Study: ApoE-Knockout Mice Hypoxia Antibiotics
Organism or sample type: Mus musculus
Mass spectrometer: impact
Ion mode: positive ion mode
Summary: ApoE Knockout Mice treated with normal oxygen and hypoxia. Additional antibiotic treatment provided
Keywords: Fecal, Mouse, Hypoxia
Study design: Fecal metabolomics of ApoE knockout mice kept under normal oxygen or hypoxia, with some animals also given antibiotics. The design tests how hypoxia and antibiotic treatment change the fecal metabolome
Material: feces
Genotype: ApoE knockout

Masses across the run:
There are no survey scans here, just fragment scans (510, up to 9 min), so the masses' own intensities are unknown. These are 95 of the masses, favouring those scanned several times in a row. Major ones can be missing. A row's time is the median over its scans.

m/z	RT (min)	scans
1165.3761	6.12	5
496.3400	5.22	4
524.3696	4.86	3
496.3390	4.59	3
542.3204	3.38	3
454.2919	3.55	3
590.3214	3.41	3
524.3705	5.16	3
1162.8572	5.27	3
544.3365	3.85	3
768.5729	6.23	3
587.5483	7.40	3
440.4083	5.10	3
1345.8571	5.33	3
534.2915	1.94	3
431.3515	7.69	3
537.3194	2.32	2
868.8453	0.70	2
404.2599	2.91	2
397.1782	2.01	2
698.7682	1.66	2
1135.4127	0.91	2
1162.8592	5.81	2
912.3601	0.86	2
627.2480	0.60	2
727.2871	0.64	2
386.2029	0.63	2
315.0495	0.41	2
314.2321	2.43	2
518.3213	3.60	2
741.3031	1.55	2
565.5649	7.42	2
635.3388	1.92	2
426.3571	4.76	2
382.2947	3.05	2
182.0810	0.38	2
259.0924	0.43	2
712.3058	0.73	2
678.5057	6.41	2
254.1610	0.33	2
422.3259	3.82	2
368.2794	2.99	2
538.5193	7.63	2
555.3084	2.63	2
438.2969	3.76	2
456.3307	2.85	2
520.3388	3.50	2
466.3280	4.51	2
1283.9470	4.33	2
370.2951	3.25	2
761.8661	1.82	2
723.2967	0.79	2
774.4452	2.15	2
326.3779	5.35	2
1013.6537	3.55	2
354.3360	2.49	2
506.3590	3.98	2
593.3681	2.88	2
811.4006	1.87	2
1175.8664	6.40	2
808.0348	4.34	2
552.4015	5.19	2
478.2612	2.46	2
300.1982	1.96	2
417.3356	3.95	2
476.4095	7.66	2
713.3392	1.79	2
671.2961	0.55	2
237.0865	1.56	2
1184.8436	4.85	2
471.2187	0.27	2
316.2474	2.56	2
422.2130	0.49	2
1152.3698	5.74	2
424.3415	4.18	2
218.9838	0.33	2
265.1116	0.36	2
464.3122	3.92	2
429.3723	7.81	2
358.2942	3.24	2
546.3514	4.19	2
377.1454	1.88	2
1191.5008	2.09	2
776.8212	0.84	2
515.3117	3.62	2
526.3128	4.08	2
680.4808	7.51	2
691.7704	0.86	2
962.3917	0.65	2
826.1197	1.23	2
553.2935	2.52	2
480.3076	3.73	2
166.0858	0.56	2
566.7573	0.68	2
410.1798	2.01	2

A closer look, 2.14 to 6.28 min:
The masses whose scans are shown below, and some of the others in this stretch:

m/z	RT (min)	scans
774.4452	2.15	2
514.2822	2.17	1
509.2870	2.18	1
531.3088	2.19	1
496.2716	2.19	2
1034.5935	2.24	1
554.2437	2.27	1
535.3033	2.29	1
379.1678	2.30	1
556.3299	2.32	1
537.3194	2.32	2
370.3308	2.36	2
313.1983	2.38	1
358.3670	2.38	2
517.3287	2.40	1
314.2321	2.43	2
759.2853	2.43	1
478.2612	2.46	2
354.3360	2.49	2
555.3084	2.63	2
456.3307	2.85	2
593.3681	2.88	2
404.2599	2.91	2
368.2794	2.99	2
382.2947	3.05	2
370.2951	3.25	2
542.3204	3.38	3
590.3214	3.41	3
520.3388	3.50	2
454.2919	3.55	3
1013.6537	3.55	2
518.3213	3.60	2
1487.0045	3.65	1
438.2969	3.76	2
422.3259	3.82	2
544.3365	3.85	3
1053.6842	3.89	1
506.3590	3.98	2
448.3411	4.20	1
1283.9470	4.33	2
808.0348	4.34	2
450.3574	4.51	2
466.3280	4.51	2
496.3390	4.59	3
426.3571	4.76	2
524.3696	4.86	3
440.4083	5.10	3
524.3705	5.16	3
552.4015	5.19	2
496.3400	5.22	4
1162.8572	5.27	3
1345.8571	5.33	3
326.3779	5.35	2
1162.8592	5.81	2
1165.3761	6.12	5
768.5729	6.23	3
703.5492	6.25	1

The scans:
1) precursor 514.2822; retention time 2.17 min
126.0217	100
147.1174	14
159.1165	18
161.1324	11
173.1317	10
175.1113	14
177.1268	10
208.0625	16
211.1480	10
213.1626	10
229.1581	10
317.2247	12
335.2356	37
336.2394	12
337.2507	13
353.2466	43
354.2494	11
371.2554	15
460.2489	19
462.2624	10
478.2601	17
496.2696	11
[M+H]+ of C26H43NO7S; best candidate, uncertain: 7-oxo-taurodeoxycholate, CC(CCC(=O)NCCS(=O)(=O)O)C1CCC2C3C(=O)CC4CC(O)CCC4(C)C3CC(O)C12C. Likely class: Steroids and steroid derivatives.
Structure candidates for C26H43NO7S [M+H]+, most likely first: 7-oxo-taurodeoxycholate, CC(CCC(=O)NCCS(=O)(=O)O)C1CCC2C3C(=O)CC4CC(O)CCC4(C)C3CC(O)C12C: 65%; not listed: 35%
Peaks: 126.0217: C2H8NO3S+; 147.1174: C11H15+; 159.1165: C12H15+; 161.1324: C12H17+; 173.1317: C13H17+; 175.1113: C12H15O+; 177.1268: C12H17O+; 208.0625: C7H14NO4S+; 211.1480: C16H19+; 213.1626: C16H21+; 229.1581: C16H21O+; 317.2247: C24H29+; 335.2356: C24H31O+; 337.2507: C24H33O+; 353.2466: C24H33O2+; 478.2601: C26H40NO5S+ (loss of 2 H2O); 496.2696: C26H42NO6S+ (loss of H2O)

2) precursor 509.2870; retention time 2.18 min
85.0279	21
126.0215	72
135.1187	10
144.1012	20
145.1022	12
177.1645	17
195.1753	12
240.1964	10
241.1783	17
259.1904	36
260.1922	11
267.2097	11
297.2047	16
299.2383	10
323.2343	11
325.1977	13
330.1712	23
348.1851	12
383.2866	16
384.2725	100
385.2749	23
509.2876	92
Ion C23H45N2O8S+, likely [M+H]+ of C23H44N2O8S; structure open.
Structure candidates for C23H44N2O8S [M+H]+, most likely first: C[N+](C)(C)CC(CC(=O)[O-])OC(=O)CCCCCCCCCCCCC(=O)NCCS(=O)(=O)O (in silico): 22%; not listed: 78%
Peaks: 85.0279: C4H5O2+; 126.0215: C2H8NO3S+; 144.1012: C7H14NO2+; 177.1645: C13H21+; 195.1753: C13H23O+; 240.1964: C14H26NO2+; 241.1783: C14H25O3+; 259.1904: C14H27O4+; 267.2097: C20H27+; 297.2047: C17H29O4+; 325.1977: C13H29N2O7+; 330.1712: C16H28NO4S+; 348.1851: C16H30NO5S+; 384.2725: C21H38NO5+; 509.2876: C23H45N2O8S+ (precursor)

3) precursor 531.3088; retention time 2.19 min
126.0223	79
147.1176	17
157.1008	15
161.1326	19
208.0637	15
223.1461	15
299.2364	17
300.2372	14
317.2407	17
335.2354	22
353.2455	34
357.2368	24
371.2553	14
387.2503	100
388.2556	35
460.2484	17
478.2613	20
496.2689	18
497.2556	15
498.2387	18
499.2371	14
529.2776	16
Appears at about the same time as scan 1, and the two masses fit one molecule, C26H43NO7S, as [M+H]+ there and [M+NH4]+ here. That would make the ion C26H47N2O7S+.
Peaks: 126.0223: C2H8NO3S+; 147.1176: C11H15+; 157.1008: C12H13+; 161.1326: C12H17+; 208.0637: C7H14NO4S+; 223.1461: C9H23N2O2S+; 299.2364: C21H31O+; 357.2368: C18H33N2O5+; 371.2553: C19H35N2O5+; 478.2613: C26H40NO5S+ (loss of 2 H2O + NH3)

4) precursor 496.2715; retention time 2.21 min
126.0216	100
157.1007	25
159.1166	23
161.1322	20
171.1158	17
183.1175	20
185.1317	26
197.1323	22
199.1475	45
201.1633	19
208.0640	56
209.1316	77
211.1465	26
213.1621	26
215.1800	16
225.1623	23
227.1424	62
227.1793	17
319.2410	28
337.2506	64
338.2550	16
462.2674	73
Appears at about the same time as scan 1, and the two masses fit one molecule, C26H43NO7S, as [M+H]+ there and [M+H-H2O]+ here. From this scan alone: Likely CC(CCC(=O)NCCS(=O)(=O)O)C1CCC2C3C(O)CC4CC(O)CCC4(C)C3CC(=O)C12C or a close isomer (C26H43NO7S, [M+H-H2O]+).
Peaks: 126.0216: C2H8NO3S+; 157.1007: C12H13+; 159.1166: C12H15+; 161.1322: C12H17+; 171.1158: C13H15+; 183.1175: C14H15+; 185.1317: C14H17+; 197.1323: C15H17+; 199.1475: C15H19+; 201.1633: C15H21+; 208.0640: C7H14NO4S+; 209.1316: C16H17+; 215.1800: C16H23+; 225.1623: C17H21+; 227.1424: C16H19O+; 227.1793: C17H23+; 319.2410: C24H31+; 337.2506: C24H33O+

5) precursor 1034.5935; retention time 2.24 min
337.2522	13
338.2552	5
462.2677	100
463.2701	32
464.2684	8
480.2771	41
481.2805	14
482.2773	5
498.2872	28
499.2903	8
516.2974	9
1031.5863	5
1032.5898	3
Ion C46H92N5O16S2+, likely [2M+NH4]+ of C23H44N2O8S; structure open. This ion alone may not settle the call.

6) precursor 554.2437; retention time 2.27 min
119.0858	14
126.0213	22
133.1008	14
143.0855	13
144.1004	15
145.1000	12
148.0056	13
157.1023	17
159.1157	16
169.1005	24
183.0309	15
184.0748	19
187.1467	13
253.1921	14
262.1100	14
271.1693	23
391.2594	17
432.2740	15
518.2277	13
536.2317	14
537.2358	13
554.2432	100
C27H34FN7O3P+ fits the precursor's mass; [M+H]+ of C27H33FN7O3P. Structure not assigned.
Peaks: 133.1008: C10H13+; 159.1157: C12H15+; 554.2432: C27H34FN7O3P+ (precursor)

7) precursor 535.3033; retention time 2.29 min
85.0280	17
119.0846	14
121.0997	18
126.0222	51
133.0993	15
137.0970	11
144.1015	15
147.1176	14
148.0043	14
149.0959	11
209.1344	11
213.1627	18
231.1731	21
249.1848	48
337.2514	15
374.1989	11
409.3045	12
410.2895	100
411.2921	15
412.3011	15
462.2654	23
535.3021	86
Ion C25H47N2O8S+, likely [M+H]+ of C25H46N2O8S; structure open.
Structure candidates for C25H46N2O8S [M+H]+, most likely first: C[N+](C)(C)CC(CC(=O)[O-])OC(=O)CCCCCCCC=CCCCCCC(=O)NCCS(=O)(=O)O (in silico): 21%; not listed: 79%
Peaks: 85.0280: C4H5O2+; 119.0846: C9H11+; 126.0222: C2H8NO3S+; 144.1015: C7H14NO2+; 147.1176: C11H15+; 149.0959: C10H13O+; 209.1344: C13H21S+; 213.1627: C16H21+; 231.1731: C16H23O+; 249.1848: C16H25O2+; 374.1989: C18H32NO5S+; 409.3045: C23H41N2O4+; 410.2895: C23H40NO5+; 535.3021: C25H47N2O8S+ (precursor)

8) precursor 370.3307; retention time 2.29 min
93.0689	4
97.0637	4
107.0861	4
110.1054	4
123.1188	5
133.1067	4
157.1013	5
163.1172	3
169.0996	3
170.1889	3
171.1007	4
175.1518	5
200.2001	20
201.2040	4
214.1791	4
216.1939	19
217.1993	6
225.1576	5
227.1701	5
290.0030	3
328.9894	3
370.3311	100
Ion formula probably C22H44NO3+.

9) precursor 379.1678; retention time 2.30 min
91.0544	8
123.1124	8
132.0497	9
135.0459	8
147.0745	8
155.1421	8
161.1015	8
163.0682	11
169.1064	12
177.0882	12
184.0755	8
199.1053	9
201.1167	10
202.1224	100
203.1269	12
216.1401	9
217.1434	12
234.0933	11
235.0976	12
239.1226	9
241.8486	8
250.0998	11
Ion formula probably C19H27N2O4S+.
Peaks: 91.0544: C7H7+; 155.1421: C10H19O+; 184.0755: C12H10NO+; 202.1224: C13H16NO+; 217.1434: C11H21O4+; 234.0933: C13H16NOS+; 235.0976: C13H15O4+; 250.0998: C17H14O2+•

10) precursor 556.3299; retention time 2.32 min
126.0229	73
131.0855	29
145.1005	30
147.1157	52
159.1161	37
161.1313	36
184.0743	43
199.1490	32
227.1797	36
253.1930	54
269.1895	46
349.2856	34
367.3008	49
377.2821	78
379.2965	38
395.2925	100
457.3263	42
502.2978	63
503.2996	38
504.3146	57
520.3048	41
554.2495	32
Precursor loses 3 H2O to 502.2978. By mass alone: 159.1161 C12H15+, 145.1005 C11H13+, 131.0855 C10H11+. No formula scored well. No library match.

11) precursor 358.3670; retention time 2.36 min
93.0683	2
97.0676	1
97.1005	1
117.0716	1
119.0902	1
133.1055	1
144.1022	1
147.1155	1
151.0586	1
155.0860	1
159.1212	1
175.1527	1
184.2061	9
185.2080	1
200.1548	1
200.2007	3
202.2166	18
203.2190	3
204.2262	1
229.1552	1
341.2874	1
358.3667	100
Ion C22H48NO2+, likely [M]+ of C22H48NO2; structure open. A better scan would help confirm this.
Structure candidates for C22H48NO2 [M]+, most likely first: C[N+](C)(CCCCCCCCCCO)CCCCCCCCCCO (in silico): 12%; not listed: 88%
Peaks: 97.1005: C7H13+; 184.2061: C12H26N+; 200.2007: C12H26NO+; 202.2166: C12H28NO+; 358.3667: C22H48NO2+ (precursor)

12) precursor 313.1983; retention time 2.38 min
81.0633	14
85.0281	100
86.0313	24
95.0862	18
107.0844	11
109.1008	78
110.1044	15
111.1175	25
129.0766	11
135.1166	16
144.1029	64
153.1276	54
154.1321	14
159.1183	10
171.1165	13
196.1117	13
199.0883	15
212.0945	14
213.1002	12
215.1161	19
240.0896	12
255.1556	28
By mass alone: 171.1165 C13H15+, 135.1166 C10H15+, 111.1175 C8H15+, 109.1008 C8H13+, 95.0862 C7H11+, 85.0281 C4H5O2+. No formula scored well. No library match.

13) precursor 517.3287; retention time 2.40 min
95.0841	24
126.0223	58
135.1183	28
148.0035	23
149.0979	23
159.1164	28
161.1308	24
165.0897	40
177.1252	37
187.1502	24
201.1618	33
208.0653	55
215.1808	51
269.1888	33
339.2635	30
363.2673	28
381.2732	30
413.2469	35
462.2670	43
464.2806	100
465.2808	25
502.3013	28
Ion formula C26H49N2O6S+; adduct and structure open. Likely class: Steroids and steroid derivatives.
Structure candidates for C26H45NO6S [M+NH4]+, most likely first: Taurodeoxycholic acid, CC(CCC(=O)NCCS(=O)(=O)O)C1CCC2C3CCC4CC(O)CCC4(C)C3CC(O)C12C: 20%; CC(CCC(=O)NCCS(=O)(=O)O)C1CCC2C1C(C)CC1C2C(O)CC2CC(O)CCC21C: 6%; Taurochenodeoxycholic acid, CC(CCC(=O)NCCS(=O)(=O)O)C1CCC2C3C(O)CC4CC(O)CCC4(C)C3CCC12C: 4%; not listed: 70%
Peaks: 126.0223: C2H8NO3S+; 159.1164: C12H15+; 187.1502: C11H23S+; 208.0653: C10H12N2OS+•; 269.1888: C19H25O+; 339.2635: C19H35N2O3+; 363.2673: C18H39N2O3S+; 381.2732: C21H37N2O4+; 413.2469: C21H37N2O4S+; 464.2806: C26H42NO4S+ (loss of 2 H2O + NH3)

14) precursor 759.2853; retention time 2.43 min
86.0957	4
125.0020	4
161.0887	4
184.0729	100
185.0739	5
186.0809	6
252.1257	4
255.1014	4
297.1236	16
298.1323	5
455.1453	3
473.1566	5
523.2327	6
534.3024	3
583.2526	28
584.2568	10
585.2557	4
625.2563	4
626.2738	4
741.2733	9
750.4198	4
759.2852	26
Ion C38H38F3N8O6+; neutral C38H37F3N8O6, RDBE 23; structure open.
Peaks: 86.0957: C5H12N+; 741.2733: C38H36F3N8O5+ (loss of H2O); 759.2852: C38H38F3N8O6+ (precursor)

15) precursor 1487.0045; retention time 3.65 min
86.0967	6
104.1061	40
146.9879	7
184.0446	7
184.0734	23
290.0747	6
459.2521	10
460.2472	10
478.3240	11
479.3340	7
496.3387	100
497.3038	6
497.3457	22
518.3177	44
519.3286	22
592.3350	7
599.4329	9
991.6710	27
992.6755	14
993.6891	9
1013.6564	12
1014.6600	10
By mass alone: 104.1061 C5H14NO+, 86.0967 C5H12N+. Possible markers: 104.1061 (choline). No formula scored well. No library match.

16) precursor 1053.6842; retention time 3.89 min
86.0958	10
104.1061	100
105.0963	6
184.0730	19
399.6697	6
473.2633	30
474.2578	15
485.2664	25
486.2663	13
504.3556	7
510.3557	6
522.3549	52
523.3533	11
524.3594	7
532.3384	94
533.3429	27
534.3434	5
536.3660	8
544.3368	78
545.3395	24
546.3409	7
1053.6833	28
By mass alone: 104.1061 C5H14NO+, 86.0958 C5H12N+. Possible markers: 104.1061 (choline). No formula scored well. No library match.

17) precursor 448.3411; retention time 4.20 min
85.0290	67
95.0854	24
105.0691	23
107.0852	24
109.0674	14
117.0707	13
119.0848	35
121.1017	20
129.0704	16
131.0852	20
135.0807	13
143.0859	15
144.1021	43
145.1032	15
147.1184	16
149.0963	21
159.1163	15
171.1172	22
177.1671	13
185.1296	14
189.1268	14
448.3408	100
Ion formula C27H46NO4+; adduct and structure open. Likely class: Fatty Acyls.
Peaks: 85.0290: C4H5O2+; 95.0854: C7H11+; 105.0691: C8H9+; 107.0852: C8H11+; 117.0707: C9H9+; 119.0848: C9H11+; 121.1017: C9H13+; 129.0704: C10H9+; 131.0852: C10H11+; 135.0807: C9H11O+; 143.0859: C11H11+; 144.1021: C7H14NO2+; 149.0963: C10H13O+; 159.1163: C12H15+; 171.1172: C13H15+; 189.1268: C13H17O+; 448.3408: C27H46NO4+ (precursor)

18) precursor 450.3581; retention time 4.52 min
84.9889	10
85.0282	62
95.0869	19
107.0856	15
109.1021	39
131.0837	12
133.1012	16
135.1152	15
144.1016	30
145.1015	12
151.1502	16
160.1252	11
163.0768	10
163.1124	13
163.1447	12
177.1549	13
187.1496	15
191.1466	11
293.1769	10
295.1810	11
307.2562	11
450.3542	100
Ion formula C27H48NO4+; adduct and structure open.

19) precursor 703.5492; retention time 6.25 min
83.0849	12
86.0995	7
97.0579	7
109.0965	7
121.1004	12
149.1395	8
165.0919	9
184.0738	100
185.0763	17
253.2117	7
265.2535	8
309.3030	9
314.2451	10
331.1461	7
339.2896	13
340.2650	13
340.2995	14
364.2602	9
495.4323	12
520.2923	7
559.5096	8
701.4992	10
Ion formula probably C39H77NO7P+.

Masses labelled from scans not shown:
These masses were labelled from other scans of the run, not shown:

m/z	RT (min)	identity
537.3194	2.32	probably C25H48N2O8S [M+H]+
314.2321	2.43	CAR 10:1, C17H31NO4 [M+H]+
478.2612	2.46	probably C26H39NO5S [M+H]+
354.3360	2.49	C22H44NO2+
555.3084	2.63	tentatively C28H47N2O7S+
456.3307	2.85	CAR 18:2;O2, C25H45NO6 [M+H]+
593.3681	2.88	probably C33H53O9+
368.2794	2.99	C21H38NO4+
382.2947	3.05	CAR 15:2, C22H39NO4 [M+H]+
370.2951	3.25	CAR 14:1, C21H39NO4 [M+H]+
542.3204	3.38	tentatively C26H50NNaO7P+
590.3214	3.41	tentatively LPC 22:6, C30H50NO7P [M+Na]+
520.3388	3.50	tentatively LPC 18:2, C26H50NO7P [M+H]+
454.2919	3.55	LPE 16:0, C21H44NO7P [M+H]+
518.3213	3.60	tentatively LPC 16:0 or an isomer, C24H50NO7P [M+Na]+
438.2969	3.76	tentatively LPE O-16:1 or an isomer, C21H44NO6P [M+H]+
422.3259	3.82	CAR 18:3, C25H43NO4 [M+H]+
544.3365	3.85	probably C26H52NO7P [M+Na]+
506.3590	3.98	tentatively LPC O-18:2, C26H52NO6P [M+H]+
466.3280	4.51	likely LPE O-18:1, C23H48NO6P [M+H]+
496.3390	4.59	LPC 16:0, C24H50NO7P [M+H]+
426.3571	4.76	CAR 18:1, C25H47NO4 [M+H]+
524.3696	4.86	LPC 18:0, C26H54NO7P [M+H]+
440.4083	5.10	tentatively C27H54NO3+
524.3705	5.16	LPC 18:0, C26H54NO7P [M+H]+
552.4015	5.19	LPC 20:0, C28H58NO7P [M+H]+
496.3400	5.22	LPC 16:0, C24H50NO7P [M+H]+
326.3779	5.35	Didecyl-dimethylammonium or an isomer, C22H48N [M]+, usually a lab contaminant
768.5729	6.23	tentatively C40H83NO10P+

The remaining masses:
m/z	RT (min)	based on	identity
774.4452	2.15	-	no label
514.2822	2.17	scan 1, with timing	tentatively 7-oxo-taurodeoxycholate, C26H43NO7S [M+H]+, though it may just be [M+H]+ of the molecule that gives 496.2716 (C26H43NO7S)
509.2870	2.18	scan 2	probably C23H44N2O8S [M+H]+
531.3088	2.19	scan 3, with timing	probably [M+NH4]+ of the molecule that gives 496.2716 (C26H43NO7S)
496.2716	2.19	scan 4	likely CC(CCC(=O)NCCS(=O)(=O)O)C1CCC2C3C(O)CC4CC(O)CCC4(C)C3CC(=O)C12C or an isomer, C26H43NO7S [M+H-H2O]+
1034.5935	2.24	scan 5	probably C23H44N2O8S [2M+NH4]+
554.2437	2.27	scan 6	probably C27H33FN7O3P [M+H]+
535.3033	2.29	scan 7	probably C25H46N2O8S [M+H]+
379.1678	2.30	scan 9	tentatively C19H27N2O4S+
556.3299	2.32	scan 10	no label
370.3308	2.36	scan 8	tentatively C22H44NO3+
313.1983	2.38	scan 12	no label
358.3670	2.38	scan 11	probably C22H48NO2 [M]+
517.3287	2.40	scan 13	C26H49N2O6S+
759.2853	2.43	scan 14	C38H38F3N8O6+
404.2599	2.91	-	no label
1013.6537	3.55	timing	probably [2M+Na]+ of the molecule that gives 518.3213 (tentatively LPC 16:0 or an isomer)
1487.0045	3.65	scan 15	no label
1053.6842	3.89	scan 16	no label
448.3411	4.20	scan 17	C27H46NO4+
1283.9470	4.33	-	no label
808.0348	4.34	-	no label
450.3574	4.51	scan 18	probably C27H48NO4+
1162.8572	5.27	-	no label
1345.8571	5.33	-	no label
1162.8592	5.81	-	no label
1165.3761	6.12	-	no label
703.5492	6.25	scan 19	perhaps an isotope peak of C39H77NO7P+

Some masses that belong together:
- At 2.19 min, 2 masses probably come from one molecule, likely CC(CCC(=O)NCCS(=O)(=O)O)C1CCC2C3C(O)CC4CC(O)CCC4(C)C3CC(=O)C12C or an isomer (C26H43NO7S): 496.2716 [M+H-H2O]+ and 531.3088 [M+NH4]+.
- At 3.60 min, 2 masses probably come from one molecule, tentatively LPC 16:0 or an isomer (C24H50NO7P): 518.3213 [M+Na]+ and 1013.6537 [2M+Na]+.